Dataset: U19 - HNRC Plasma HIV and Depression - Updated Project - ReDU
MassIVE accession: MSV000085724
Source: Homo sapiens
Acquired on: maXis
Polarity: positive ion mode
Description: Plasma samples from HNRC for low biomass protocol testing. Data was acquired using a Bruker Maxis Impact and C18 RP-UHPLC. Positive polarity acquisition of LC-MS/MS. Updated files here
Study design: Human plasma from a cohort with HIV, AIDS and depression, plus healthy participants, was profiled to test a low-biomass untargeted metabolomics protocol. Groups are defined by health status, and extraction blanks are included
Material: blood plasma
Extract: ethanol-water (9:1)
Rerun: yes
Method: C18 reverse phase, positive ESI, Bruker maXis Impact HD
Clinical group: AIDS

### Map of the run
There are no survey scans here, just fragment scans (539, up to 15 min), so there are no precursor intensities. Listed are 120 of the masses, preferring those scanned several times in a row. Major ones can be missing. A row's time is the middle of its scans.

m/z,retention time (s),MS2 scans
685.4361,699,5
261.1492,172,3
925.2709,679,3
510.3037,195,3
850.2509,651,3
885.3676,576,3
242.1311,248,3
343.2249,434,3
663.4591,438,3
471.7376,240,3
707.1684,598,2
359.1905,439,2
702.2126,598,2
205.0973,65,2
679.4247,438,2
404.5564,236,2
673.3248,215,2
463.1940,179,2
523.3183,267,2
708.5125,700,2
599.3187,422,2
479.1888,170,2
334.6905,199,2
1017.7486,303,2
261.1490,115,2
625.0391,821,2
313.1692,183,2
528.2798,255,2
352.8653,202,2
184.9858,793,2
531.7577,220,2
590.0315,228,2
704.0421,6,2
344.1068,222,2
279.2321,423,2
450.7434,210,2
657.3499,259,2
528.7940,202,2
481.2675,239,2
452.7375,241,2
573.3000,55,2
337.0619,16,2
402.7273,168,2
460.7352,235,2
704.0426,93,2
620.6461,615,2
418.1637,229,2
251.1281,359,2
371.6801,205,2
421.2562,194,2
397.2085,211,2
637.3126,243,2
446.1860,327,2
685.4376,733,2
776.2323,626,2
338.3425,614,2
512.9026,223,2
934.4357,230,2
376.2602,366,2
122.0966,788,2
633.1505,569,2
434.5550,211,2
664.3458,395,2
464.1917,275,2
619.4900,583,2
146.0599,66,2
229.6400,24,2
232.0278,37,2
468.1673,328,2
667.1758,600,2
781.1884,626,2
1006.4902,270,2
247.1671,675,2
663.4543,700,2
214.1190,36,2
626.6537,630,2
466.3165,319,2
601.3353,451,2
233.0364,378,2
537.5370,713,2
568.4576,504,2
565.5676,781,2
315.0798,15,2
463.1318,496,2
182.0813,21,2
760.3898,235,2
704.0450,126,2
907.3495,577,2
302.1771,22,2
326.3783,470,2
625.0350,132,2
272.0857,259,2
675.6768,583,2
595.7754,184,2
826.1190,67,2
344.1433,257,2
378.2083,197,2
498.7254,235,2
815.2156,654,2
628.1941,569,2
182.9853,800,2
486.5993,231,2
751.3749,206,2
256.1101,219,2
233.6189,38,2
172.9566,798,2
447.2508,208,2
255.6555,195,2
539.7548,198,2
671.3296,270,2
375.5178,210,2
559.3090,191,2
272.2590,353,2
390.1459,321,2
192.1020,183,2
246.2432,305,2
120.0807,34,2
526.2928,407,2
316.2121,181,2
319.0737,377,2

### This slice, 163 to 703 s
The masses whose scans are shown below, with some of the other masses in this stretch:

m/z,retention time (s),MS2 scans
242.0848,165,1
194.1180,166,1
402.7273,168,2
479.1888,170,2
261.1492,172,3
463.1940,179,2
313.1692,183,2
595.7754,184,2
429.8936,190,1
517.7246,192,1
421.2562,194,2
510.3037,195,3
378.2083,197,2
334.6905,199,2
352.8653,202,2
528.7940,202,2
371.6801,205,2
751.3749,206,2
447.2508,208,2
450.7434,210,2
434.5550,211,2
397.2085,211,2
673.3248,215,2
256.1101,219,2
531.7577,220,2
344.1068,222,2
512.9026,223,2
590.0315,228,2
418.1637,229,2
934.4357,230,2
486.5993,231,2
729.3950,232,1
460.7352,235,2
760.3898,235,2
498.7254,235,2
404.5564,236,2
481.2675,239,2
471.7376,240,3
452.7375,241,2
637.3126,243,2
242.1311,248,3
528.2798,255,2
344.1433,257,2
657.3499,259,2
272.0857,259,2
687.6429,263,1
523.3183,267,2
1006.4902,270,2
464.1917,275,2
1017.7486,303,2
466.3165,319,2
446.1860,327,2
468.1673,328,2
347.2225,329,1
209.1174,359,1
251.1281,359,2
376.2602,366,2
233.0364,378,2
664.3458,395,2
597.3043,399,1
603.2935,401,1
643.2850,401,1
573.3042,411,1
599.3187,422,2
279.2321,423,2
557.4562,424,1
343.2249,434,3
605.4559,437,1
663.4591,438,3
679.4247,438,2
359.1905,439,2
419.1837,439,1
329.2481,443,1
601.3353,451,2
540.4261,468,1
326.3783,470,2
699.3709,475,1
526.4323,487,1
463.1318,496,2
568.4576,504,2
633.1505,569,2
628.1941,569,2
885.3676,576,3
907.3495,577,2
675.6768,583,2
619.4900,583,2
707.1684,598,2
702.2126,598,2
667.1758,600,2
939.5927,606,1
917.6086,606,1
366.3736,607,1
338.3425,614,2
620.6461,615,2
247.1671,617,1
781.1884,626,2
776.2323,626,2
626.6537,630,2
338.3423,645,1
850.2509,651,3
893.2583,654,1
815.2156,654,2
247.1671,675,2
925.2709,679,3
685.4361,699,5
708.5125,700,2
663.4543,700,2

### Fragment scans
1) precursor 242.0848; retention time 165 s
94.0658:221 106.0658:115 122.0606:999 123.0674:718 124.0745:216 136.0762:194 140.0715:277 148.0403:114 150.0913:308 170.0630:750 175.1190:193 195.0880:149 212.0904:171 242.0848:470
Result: Tentative composition C11H16NO3S+. (p = 0.52).
Peak formulas, by exact mass:
- 94.0658 C6H8N+
- 106.0658 C7H8N+
- 122.0606 C7H8NO+
- 123.0674 C7H9NO+•
- 136.0762 C8H10NO+
- 150.0913 C9H12NO+
- 170.0630 C8H12NOS+
- 195.0880 C10H13NO3+•
- 242.0848 C11H16NO3S+ (precursor)

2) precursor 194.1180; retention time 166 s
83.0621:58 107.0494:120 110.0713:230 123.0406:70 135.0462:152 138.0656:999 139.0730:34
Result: By mass alone: 107.0494 C7H7O+.

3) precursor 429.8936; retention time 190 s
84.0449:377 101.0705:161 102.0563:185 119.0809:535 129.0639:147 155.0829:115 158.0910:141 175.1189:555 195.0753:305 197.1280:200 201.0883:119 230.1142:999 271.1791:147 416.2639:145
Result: By mass alone: 119.0809 C4H11N2O2+, 101.0705 C4H9N2O+, 84.0449 C4H6NO+. Commonly read as 84.0449 (glutamate or glutamine fragment), though other structures fit.

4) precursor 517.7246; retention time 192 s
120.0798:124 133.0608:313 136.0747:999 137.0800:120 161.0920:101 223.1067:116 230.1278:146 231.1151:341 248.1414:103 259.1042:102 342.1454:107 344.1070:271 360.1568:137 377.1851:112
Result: By mass alone: 161.0920 C6H13N2O3+.

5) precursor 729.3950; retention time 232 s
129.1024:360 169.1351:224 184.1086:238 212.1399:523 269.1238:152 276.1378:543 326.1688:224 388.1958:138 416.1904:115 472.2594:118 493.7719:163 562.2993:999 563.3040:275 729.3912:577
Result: By mass alone: 129.1024 C6H13N2O+. Ranked ion formulas (unconfirmed): C39H57N2O11+, score 0.10.

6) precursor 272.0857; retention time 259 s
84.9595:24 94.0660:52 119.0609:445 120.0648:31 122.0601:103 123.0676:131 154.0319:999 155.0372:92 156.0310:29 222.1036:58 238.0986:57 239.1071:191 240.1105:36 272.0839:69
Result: Likely Cc1c(CSc2nc3ccccc3[nH]2)[nH]ccc1=O (C14H13N3OS, [M+H]+). (p = 0.70). Class: Benzimidazoles.
Possible structures for C14H13N3OS [M+H]+ (probability):
- Cc1c(CSc2nc3ccccc3[nH]2)[nH]ccc1=O (70%)
- other (30%)
Peak formulas, by exact mass:
- 94.0660 C6H8N+
- 119.0609 C7H7N2+
- 122.0601 C7H8NO+
- 123.0676 C7H9NO+•
- 154.0319 C7H8NOS+
- 272.0839 C14H14N3OS+ (precursor)

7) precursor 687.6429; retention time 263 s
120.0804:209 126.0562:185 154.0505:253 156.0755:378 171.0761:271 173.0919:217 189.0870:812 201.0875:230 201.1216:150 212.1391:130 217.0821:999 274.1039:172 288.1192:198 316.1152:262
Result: By mass alone: 173.0919 C7H13N2O3+, 171.0761 C7H11N2O3+, 154.0505 C7H8NO3+, 120.0804 C8H10N+. Commonly read as 120.0804 (phenylalanine immonium), though other structures fit.

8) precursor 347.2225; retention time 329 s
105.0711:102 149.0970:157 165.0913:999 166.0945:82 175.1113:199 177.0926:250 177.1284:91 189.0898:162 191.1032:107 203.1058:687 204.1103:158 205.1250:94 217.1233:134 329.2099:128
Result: By mass alone: 165.0913 C10H13O2+.

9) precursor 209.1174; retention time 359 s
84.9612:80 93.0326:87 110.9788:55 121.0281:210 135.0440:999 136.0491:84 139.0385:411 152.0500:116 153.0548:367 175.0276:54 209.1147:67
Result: Likely formula C12H16O3 ([M+H]+, ion C12H17O3+). (p = 0.86).
Peak formulas, by exact mass:
- 93.0326 C6H5O+
- 121.0281 C7H5O2+
- 135.0440 C8H7O2+
- 139.0385 C7H7O3+
- 153.0548 C8H9O3+
- 209.1147 C12H17O3+ (precursor)

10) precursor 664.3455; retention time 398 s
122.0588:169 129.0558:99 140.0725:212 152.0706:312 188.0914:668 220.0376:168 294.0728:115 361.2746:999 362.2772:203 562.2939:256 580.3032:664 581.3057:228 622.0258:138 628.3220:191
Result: Likely formula C31H54NO12P ([M+H]+, ion C31H55NO12P+). (p = 0.81).
Possible structures for C31H54NO12P [M+H]+ (probability):
- CCCCCC=CCC=CCC=CCC=CCCCC(=O)OC(CO)COP(=O)(O)OCCNCC1(O)OCC(O)C(O)C1O (in silico) (13%)
- CCCCCC=CCC=CCC=CCC=CCCCC(=O)OCC(O)COP(=O)(O)OCCNCC1(O)OCC(O)C(O)C1O (in silico) (6%)
- other (81%)
Peak formulas, by exact mass:
- 152.0706 C8H10NO2+
- 188.0914 C8H14NO4+
- 220.0376 C7H11NO5P+
- 294.0728 C10H17NO7P+
- 361.2746 C23H37O3+
- 562.2939 C30H45NO7P+
- 580.3032 C30H47NO8P+
- 628.3220 C31H51NO10P+

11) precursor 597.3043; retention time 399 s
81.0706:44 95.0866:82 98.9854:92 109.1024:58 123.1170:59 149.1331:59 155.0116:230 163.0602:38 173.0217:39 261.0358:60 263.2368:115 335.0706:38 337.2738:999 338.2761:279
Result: Tentatively the lipid LPI 18:2 (C27H49O12P, [M+H]+). (p = 0.66).
Peak formulas, by exact mass:
- 81.0706 C6H9+
- 123.1170 C9H15+
- 149.1331 C11H17+
- 261.0358 C6H14O9P+
- 263.2368 C18H31O+
- 337.2738 C21H37O3+

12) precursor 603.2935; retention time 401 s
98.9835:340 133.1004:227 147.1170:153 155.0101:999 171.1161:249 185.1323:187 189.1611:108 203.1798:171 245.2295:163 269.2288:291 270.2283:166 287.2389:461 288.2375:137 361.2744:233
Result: Tentative composition C29H48O11P+. (p = 0.69).
Peak formulas, by exact mass:
- 98.9835 H4O4P+
- 133.1004 C10H13+
- 147.1170 C11H15+
- 155.0101 C3H8O5P+
- 171.1161 C13H15+
- 185.1323 C14H17+
- 203.1798 C15H23+
- 361.2744 C23H37O3+

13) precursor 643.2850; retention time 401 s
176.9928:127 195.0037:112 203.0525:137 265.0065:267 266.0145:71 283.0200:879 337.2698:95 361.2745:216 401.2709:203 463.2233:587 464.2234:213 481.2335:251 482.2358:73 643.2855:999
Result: Tentatively the lipid LPI 20:4 (C29H49O12P, [M+Na]+). (p = 0.57).
Peak formulas, by exact mass:
- 176.9928 C3H7NaO5P+
- 195.0037 C3H9NaO6P+
- 203.0525 C6H12NaO6+
- 337.2698 C19H38NaO3+
- 361.2745 C23H37O3+
- 463.2233 C23H37NaO6P+
- 481.2335 C23H39NaO7P+
- 643.2855 C29H49NaO12P+ (precursor)

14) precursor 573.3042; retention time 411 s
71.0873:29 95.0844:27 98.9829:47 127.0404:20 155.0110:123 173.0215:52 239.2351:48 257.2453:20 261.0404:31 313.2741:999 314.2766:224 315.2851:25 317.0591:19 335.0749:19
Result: Probably LPI 16:0, C25H49O12P, as [M+H]+. (p = 0.90).
Peak formulas, by exact mass:
- 155.0110 C3H8O5P+
- 173.0215 C3H10O6P+
- 313.2741 C19H37O3+

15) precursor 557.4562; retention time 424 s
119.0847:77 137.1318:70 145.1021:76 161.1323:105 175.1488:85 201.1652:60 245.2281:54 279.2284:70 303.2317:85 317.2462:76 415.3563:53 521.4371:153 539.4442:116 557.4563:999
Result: Tentative composition C36H61O4+. (p = 0.88).
Possible structures for C36H60O4 [M+H]+ (probability):
- CCC=CCC=CCC=CCC=CCC=CCCCCCC(=O)OC(CCCCCCC)CCCCCC(=O)O (4%)
- CCC=CCC=CCC=CCC=CCC=CCCCCCC(=O)OC(CCCCC)CCCCCCCC(=O)O (4%)
- CCC=CCC=CCC=CCC=CCC=CCCCCCC(=O)OC(CCCCCC)CCCCCCC(=O)O (4%)
- other (88%)
Peak formulas, by exact mass:
- 119.0847 C9H11+
- 137.1318 C10H17+
- 145.1021 C11H13+
- 161.1323 C12H17+
- 175.1488 C13H19+
- 303.2317 C20H31O2+
- 317.2462 C21H33O2+
- 415.3563 C28H47O2+
- 521.4371 C36H57O2+
- 539.4442 C36H59O3+
- 557.4563 C36H61O4+ (precursor)

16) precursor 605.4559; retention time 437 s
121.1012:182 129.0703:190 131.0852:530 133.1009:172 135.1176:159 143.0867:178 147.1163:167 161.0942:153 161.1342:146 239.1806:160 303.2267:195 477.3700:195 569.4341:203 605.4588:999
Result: Tentative composition C40H61O4+. (p = 0.80).
Peak formulas, by exact mass:
- 121.1012 C9H13+
- 129.0703 C10H9+
- 131.0852 C10H11+
- 133.1009 C10H13+
- 135.1176 C10H15+
- 147.1163 C11H15+
- 569.4341 C40H57O2+
- 605.4588 C40H61O4+ (precursor)

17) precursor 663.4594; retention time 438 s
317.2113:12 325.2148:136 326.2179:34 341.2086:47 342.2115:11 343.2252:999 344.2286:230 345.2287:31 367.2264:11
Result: Tentative composition C40H64NaO6+. This scan alone may not settle the call. (p = 0.71).
Peak formulas, by exact mass:
- 341.2086 C20H30NaO3+

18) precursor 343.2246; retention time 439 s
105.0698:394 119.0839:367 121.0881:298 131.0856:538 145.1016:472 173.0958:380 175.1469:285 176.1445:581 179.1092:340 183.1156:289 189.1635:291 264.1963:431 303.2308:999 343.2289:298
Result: By mass alone: 145.1016 C11H13+, 131.0856 C10H11+, 105.0698 C8H9+.

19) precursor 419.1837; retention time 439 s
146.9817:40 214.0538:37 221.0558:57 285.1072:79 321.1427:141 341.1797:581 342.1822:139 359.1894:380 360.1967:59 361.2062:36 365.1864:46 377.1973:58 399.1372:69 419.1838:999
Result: Unknown.

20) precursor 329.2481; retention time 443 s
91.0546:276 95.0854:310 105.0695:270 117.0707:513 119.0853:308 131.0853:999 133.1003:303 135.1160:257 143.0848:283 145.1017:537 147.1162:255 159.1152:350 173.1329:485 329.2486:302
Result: Probably FA 22:5;O, C22H34O3, as [M+H-H2O]+. (p = 0.82).
Peak formulas, by exact mass:
- 91.0546 C7H7+
- 95.0854 C7H11+
- 105.0695 C8H9+
- 117.0707 C9H9+
- 119.0853 C9H11+
- 131.0853 C10H11+
- 133.1003 C10H13+
- 135.1160 C10H15+
- 143.0848 C11H11+
- 145.1017 C11H13+
- 147.1162 C11H15+
- 173.1329 C13H17+
- 329.2486 C22H33O2+ (precursor)

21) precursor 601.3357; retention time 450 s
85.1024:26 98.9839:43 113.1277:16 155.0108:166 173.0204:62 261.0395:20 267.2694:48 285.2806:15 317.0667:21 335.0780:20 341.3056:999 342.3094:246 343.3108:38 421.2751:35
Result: Probably LPI 18:0, C27H53O12P, as [M+H]+. (p = 0.78).
Peak formulas, by exact mass:
- 98.9839 H4O4P+
- 155.0108 C3H8O5P+
- 173.0204 C3H10O6P+
- 341.3056 C21H41O3+

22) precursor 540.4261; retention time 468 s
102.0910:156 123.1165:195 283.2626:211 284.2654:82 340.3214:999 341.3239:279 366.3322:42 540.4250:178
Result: Likely formula C31H57NO6 ([M+H]+, ion C31H58NO6+). (p = 0.81). Class: Fatty Acyls.
Possible structures for C31H57NO6 [M+H]+ (probability):
- CCCCCCCCCCCCCCCC(=O)OCCN1C(C)(C)CC(OC(=O)CCC(=O)O)CC1(C)C (in silico) (23%)
- other (77%)
Peak formulas, by exact mass:
- 102.0910 C5H12NO+
- 123.1165 C9H15+
- 283.2626 C18H35O2+
- 340.3214 C21H42NO2+
- 540.4250 C31H58NO6+ (precursor)

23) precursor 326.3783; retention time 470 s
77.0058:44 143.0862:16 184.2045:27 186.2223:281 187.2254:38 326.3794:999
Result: Likely Didecyl-dimethylammonium, CCCCCCCCCC[N+](C)(C)CCCCCCCCCC or a close isomer (C22H48N, [M]+). (p = 0.81). Class: Organonitrogen compounds.
Possible structures for C22H48N [M]+ (probability):
- Didecyl-dimethylammonium, CCCCCCCCCC[N+](C)(C)CCCCCCCCCC (45%)
- other (55%)
Peak formulas, by exact mass:
- 186.2223 C12H28N+
- 326.3794 C22H48N+ (precursor)

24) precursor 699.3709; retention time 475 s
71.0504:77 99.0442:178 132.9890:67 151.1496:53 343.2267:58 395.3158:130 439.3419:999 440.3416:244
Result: By mass alone: 99.0442 C5H7O2+. Ranked ion formulas (unconfirmed): C37H56NaO11+, score 0.34; C34H55N2O13+, score 0.09.

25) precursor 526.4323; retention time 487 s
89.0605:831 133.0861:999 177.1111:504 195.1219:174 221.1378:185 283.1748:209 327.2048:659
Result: Tentative composition C27H60NO8+. This spectrum alone may not be enough to confirm it. (p = 0.69).
Possible structures for C27H56O8 [M+NH4]+ (probability):
- CCCCCCCCCCCCCOCCOCCOCCOCCOCCOCCOCCO (11%)
- CC(C)CCCCCCCCCCOCCOCCOCCOCCOCCOCCOCCO (9%)
- other (80%)
Peak formulas, by exact mass:
- 195.1219 C8H19O5+
- 283.1748 C12H27O7+

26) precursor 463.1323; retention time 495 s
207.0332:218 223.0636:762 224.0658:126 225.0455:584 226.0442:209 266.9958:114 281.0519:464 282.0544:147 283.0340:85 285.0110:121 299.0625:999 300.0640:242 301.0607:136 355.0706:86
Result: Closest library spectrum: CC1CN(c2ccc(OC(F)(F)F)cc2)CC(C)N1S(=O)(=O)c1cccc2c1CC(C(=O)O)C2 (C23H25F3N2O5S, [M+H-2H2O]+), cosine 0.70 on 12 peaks; too weak to name it.

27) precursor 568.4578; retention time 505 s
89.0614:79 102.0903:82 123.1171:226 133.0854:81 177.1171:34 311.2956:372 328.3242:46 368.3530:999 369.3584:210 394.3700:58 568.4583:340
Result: Likely formula C33H61NO6 ([M+H]+, ion C33H62NO6+). (p = 0.84).
Possible structures for C33H61NO6 [M+H]+ (probability):
- CCCCCCCCCCCCCCCCCC(=O)OCCN1C(C)(C)CC(OC(=O)CCC(=O)O)CC1(C)C (in silico) (21%)
- other (79%)
Peak formulas, by exact mass:
- 123.1171 C9H15+
- 311.2956 C20H39O2+
- 368.3530 C23H46NO2+
- 568.4583 C33H62NO6+ (precursor)

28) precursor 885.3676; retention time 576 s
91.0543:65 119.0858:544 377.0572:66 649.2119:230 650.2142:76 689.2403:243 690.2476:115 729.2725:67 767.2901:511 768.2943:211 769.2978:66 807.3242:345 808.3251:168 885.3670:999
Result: Tentatively CC(C)(c1ccccc1)c1ccc(OP2(=O)OCC3(CO2)COP(=O)(Oc2ccc(C(C)(C)c4ccccc4)cc2C(C)(C)c2ccccc2)OC3)c(C(C)(C)c2ccccc2)c1 (C53H58O8P2, [M+H]+). (p = 0.55).
Possible structures for C53H58O8P2 [M+H]+ (probability):
- CC(C)(c1ccccc1)c1ccc(OP2(=O)OCC3(CO2)COP(=O)(Oc2ccc(C(C)(C)c4ccccc4)cc2C(C)(C)c2ccccc2)OC3)c(C(C)(C)c2ccccc2)c1 (55%)
- other (45%)
Peak formulas, by exact mass:
- 91.0543 C7H7+
- 119.0858 C9H11+
- 377.0572 C21H14O5P+
- 689.2403 C38H43O8P2+
- 729.2725 C41H47O8P2+
- 807.3242 C47H53O8P2+
- 885.3670 C53H59O8P2+ (precursor)

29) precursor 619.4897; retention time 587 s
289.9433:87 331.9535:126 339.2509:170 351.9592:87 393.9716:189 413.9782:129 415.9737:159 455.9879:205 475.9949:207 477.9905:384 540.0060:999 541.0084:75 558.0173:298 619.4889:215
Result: Tentative composition C36H68NaO6+. This ion alone may not settle the call. Some main peaks are unassigned, so the spectrum may be mixed.

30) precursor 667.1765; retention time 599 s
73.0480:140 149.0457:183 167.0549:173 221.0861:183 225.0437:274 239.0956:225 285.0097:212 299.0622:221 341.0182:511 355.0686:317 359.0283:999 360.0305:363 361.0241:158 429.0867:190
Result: Likely siloxane background ion. (p = 0.95)

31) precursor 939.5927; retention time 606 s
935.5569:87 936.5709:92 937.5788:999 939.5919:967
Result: Tentative composition C49H89NaO13P+. This scan alone may not settle the call.

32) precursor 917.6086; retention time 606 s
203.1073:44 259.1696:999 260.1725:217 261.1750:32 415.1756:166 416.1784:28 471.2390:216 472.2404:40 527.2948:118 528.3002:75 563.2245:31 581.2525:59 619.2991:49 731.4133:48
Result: Tentatively the lipid PI 40:3 (C49H89O13P, [M+H]+). This ion alone may not settle the call. (p = 0.69).
Peak formulas, by exact mass:
- 203.1073 C13H15O2+
- 259.1696 C17H23O2+
- 415.1756 C23H27O7+
- 471.2390 C27H35O7+
- 731.4133 C37H64O12P+

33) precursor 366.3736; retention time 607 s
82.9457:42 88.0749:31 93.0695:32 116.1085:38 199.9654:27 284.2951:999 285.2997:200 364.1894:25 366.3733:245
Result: Likely N-cyclohexyloctadecanamide, CCCCCCCCCCCCCCCCCC(=O)NC1CCCCC1 or a close isomer (C24H47NO, [M+H]+). (p = 0.77). Class: Fatty Acyls.
Peak formulas, by exact mass:
- 284.2951 C18H38NO+
- 366.3733 C24H48NO+ (precursor)

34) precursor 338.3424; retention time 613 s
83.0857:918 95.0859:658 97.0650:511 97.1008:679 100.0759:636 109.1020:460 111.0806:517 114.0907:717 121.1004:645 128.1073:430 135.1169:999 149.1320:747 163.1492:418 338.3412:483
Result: Likely formula C22H43NO ([M+H]+, ion C22H44NO+). (p = 0.96). Class: Fatty Acyls.
Peak formulas, by exact mass:
- 83.0857 C6H11+
- 95.0859 C7H11+
- 97.0650 C6H9O+
- 97.1008 C7H13+
- 100.0759 C5H10NO+
- 109.1020 C8H13+
- 111.0806 C7H11O+
- 114.0907 C6H12NO+
- 121.1004 C9H13+
- 128.1073 C7H14NO+
- 135.1169 C10H15+
- 149.1320 C11H17+
- 338.3412 C22H44NO+ (precursor)

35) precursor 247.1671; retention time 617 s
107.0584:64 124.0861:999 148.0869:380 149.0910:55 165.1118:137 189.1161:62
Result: Tentative composition C12H19N6+. (p = 0.74).
Peak formulas, by exact mass:
- 124.0861 C6H10N3+
- 148.0869 C8H10N3+

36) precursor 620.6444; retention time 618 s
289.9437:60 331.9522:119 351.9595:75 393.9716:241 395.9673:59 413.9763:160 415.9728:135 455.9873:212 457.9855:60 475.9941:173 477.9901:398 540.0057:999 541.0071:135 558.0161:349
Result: Likely inorganic or metal-containing ion. This scan alone may not settle the call. (p = 0.75)

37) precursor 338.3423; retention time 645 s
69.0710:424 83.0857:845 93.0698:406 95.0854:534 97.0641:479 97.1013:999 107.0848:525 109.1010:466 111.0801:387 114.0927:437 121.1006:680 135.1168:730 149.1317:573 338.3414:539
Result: Likely formula C22H43NO ([M+H]+, ion C22H44NO+). (p = 0.96). Class: Fatty Acyls.
Peak formulas, by exact mass:
- 83.0857 C6H11+
- 93.0698 C7H9+
- 95.0854 C7H11+
- 97.0641 C6H9O+
- 97.1013 C7H13+
- 107.0848 C8H11+
- 109.1010 C8H13+
- 111.0801 C7H11O+
- 121.1006 C9H13+
- 135.1168 C10H15+
- 149.1317 C11H17+
- 338.3414 C22H44NO+ (precursor)

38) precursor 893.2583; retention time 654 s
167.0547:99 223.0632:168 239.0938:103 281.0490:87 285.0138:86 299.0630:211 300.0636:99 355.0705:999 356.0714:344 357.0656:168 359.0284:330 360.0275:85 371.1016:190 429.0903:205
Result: Likely siloxane background ion. (p = 0.95)

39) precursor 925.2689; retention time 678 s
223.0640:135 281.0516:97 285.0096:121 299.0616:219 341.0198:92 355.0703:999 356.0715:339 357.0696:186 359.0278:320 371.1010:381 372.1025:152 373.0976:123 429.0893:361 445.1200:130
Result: Likely siloxane background ion. (p = 0.95)

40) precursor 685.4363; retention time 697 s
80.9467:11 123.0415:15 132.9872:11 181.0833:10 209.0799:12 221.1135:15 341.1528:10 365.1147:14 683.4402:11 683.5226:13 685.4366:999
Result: Tentative composition C42H63NaO4P+. This ion alone may not settle the call.

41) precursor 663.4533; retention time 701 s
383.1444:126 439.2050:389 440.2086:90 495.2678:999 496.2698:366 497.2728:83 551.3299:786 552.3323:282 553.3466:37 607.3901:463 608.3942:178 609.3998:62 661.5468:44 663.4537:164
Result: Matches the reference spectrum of Tris(2,4-di-tert-butylphenyl)phosphate. Formula C42H63O4P, ion [M+H]+, structure CC(C)(C)c1ccc(OP(=O)(Oc2ccc(C(C)(C)C)cc2C(C)(C)C)Oc2ccc(C(C)(C)C)cc2C(C)(C)C)c(C(C)(C)C)c1. (Organic phosphoric acids and derivatives).
Peak formulas, by exact mass:
- 439.2050 C26H32O4P+
- 495.2678 C30H40O4P+
- 551.3299 C34H48O4P+
- 607.3901 C38H56O4P+
- 663.4537 C42H64O4P+ (precursor)

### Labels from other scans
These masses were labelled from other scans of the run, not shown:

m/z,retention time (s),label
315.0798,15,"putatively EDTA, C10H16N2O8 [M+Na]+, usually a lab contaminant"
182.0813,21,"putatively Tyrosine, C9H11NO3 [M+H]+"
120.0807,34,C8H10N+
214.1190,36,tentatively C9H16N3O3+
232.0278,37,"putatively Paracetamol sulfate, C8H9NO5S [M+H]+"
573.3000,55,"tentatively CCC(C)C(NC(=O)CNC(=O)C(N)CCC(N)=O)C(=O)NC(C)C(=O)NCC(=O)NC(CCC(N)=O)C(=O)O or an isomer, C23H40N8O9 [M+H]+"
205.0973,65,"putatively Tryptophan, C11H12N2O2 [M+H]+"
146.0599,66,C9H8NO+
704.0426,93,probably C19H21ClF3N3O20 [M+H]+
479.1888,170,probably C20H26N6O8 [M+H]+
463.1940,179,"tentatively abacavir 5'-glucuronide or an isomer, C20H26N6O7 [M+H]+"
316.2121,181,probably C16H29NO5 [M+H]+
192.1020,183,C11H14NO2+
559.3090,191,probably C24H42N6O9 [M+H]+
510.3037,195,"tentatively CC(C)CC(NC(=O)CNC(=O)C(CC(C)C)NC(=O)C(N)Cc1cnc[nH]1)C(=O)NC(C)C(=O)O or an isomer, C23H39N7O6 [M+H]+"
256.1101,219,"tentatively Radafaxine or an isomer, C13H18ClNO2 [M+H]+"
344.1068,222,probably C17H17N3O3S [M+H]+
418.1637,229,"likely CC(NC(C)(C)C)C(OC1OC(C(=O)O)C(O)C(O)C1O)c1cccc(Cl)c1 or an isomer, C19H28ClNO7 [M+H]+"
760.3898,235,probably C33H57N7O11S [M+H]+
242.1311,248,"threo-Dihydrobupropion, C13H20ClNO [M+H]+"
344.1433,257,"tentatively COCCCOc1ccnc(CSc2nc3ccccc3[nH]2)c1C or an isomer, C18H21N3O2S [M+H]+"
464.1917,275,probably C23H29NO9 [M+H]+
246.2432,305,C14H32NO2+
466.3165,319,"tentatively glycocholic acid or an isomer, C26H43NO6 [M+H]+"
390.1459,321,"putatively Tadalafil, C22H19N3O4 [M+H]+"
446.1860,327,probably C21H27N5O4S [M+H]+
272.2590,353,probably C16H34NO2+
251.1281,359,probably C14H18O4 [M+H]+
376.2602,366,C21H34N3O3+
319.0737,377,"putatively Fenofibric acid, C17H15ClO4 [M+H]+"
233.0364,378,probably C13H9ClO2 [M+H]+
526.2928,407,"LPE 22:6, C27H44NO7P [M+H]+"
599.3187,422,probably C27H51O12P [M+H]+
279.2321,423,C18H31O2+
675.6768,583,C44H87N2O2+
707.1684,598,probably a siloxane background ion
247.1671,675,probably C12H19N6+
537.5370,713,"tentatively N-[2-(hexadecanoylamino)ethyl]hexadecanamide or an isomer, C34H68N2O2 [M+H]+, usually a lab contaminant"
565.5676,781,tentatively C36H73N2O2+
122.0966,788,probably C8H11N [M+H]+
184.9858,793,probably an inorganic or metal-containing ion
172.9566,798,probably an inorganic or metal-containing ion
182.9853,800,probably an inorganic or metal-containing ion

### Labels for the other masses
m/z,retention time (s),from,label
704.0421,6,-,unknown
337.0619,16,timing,"probably [M+2Na-H]+ of the molecule that gives 315.0798 (putatively EDTA), usually a lab contaminant"
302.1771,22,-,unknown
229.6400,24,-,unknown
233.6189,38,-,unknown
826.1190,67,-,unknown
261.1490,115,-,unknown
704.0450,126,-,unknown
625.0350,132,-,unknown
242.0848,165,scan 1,tentatively C11H16NO3S+
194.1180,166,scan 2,unknown
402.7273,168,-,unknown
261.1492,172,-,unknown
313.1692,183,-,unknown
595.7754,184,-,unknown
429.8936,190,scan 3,unknown
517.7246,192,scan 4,unknown
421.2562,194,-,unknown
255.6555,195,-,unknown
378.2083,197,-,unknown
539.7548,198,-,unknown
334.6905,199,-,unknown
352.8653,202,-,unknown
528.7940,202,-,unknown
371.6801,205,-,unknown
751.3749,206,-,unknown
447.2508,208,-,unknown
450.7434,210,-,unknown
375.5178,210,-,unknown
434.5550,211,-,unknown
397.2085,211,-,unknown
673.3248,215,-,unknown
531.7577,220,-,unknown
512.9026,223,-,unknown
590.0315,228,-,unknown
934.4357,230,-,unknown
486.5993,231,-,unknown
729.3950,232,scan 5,unknown
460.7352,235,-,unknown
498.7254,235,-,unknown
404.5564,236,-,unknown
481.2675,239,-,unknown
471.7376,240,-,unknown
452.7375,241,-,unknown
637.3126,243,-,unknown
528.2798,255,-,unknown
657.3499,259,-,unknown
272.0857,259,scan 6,"likely Cc1c(CSc2nc3ccccc3[nH]2)[nH]ccc1=O, C14H13N3OS [M+H]+"
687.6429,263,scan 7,unknown
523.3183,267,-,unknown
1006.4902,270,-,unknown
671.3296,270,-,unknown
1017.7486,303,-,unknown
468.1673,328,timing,probably [M+Na]+ of the molecule that gives 446.1860 (C21H27N5O4S)
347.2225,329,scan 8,unknown
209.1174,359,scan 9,probably C12H16O3 [M+H]+
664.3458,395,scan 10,probably C31H54NO12P [M+H]+
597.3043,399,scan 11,"tentatively LPI 18:2, C27H49O12P [M+H]+"
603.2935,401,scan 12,tentatively C29H48O11P+
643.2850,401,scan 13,"tentatively LPI 20:4, C29H49O12P [M+Na]+"
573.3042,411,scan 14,"likely LPI 16:0, C25H49O12P [M+H]+"
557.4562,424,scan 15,tentatively C36H61O4+
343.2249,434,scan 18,unknown
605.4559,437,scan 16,tentatively C40H61O4+
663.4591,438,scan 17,tentatively C40H64NaO6+
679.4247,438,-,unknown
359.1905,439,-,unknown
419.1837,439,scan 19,unknown
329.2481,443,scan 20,"likely FA 22:5;O, C22H34O3 [M+H-H2O]+"
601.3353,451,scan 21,"likely LPI 18:0, C27H53O12P [M+H]+"
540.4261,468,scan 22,probably C31H57NO6 [M+H]+
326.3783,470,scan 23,"likely Didecyl-dimethylammonium or an isomer, C22H48N [M]+, usually a lab contaminant"
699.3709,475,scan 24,unknown
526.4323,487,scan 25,tentatively C27H60NO8+
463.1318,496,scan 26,unknown
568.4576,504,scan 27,probably C33H61NO6 [M+H]+
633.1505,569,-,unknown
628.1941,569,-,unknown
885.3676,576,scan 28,"tentatively CC(C)(c1ccccc1)c1ccc(OP2(=O)OCC3(CO2)COP(=O)(Oc2ccc(C(C)(C)c4ccccc4)cc2C(C)(C)c2ccccc2)OC3)c(C(C)(C)c2ccccc2)c1, C53H58O8P2 [M+H]+, usually a lab contaminant"
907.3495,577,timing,"probably [M+Na]+ of the molecule that gives 885.3676 (C53H58O8P2), usually a lab contaminant"
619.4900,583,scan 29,tentatively C36H68NaO6+ (the spectrum may be mixed)
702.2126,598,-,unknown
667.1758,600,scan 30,probably a siloxane background ion
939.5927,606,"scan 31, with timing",probably [M+Na]+ of the molecule that gives 917.6086 (tentatively PI 40:3)
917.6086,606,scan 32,"tentatively PI 40:3, C49H89O13P [M+H]+"
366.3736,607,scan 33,"likely N-cyclohexyloctadecanamide or an isomer, C24H47NO [M+H]+, usually a lab contaminant"
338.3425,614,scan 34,probably C22H43NO [M+H]+
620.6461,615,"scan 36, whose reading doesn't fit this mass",unknown
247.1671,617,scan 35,tentatively C12H19N6+
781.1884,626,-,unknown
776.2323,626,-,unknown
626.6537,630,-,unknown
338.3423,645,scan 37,probably C22H43NO [M+H]+
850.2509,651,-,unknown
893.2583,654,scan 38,probably a siloxane background ion
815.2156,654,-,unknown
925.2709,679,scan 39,probably a siloxane background ion
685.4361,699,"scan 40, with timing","probably [M+Na]+ of the molecule that gives 663.4543 (putatively Tris(2,4-di-tert-butylphenyl)phosphate), usually a lab contaminant"
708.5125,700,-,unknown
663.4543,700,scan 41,"putatively Tris(2,4-di-tert-butylphenyl)phosphate, C42H63O4P [M+H]+, usually a lab contaminant"
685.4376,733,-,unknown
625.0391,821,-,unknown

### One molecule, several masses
- At 15 s, 2 masses probably come from one molecule, putatively EDTA (C10H16N2O8), usually a lab contaminant: 315.0798 [M+Na]+ and 337.0619 [M+2Na-H]+.
- At 327 s, 2 masses probably come from one molecule, C21H27N5O4S: 446.1860 [M+H]+ and 468.1673 [M+Na]+.
- At 576 s, 2 masses probably come from one molecule, tentatively CC(C)(c1ccccc1)c1ccc(OP2(=O)OCC3(CO2)COP(=O)(Oc2ccc(C(C)(C)c4ccccc4)cc2C(C)(C)c2ccccc2)OC3)c(C(C)(C)c2ccccc2)c1 (C53H58O8P2), usually a lab contaminant: 885.3676 [M+H]+ and 907.3495 [M+Na]+.
- At 606 s, 2 masses probably come from one molecule, tentatively PI 40:3 (C49H89O13P): 917.6086 [M+H]+ and 939.5927 [M+Na]+.
- At 700 s, 2 masses probably come from one molecule, putatively Tris(2,4-di-tert-butylphenyl)phosphate (C42H63O4P), usually a lab contaminant: 663.4543 [M+H]+ and 685.4361 [M+Na]+.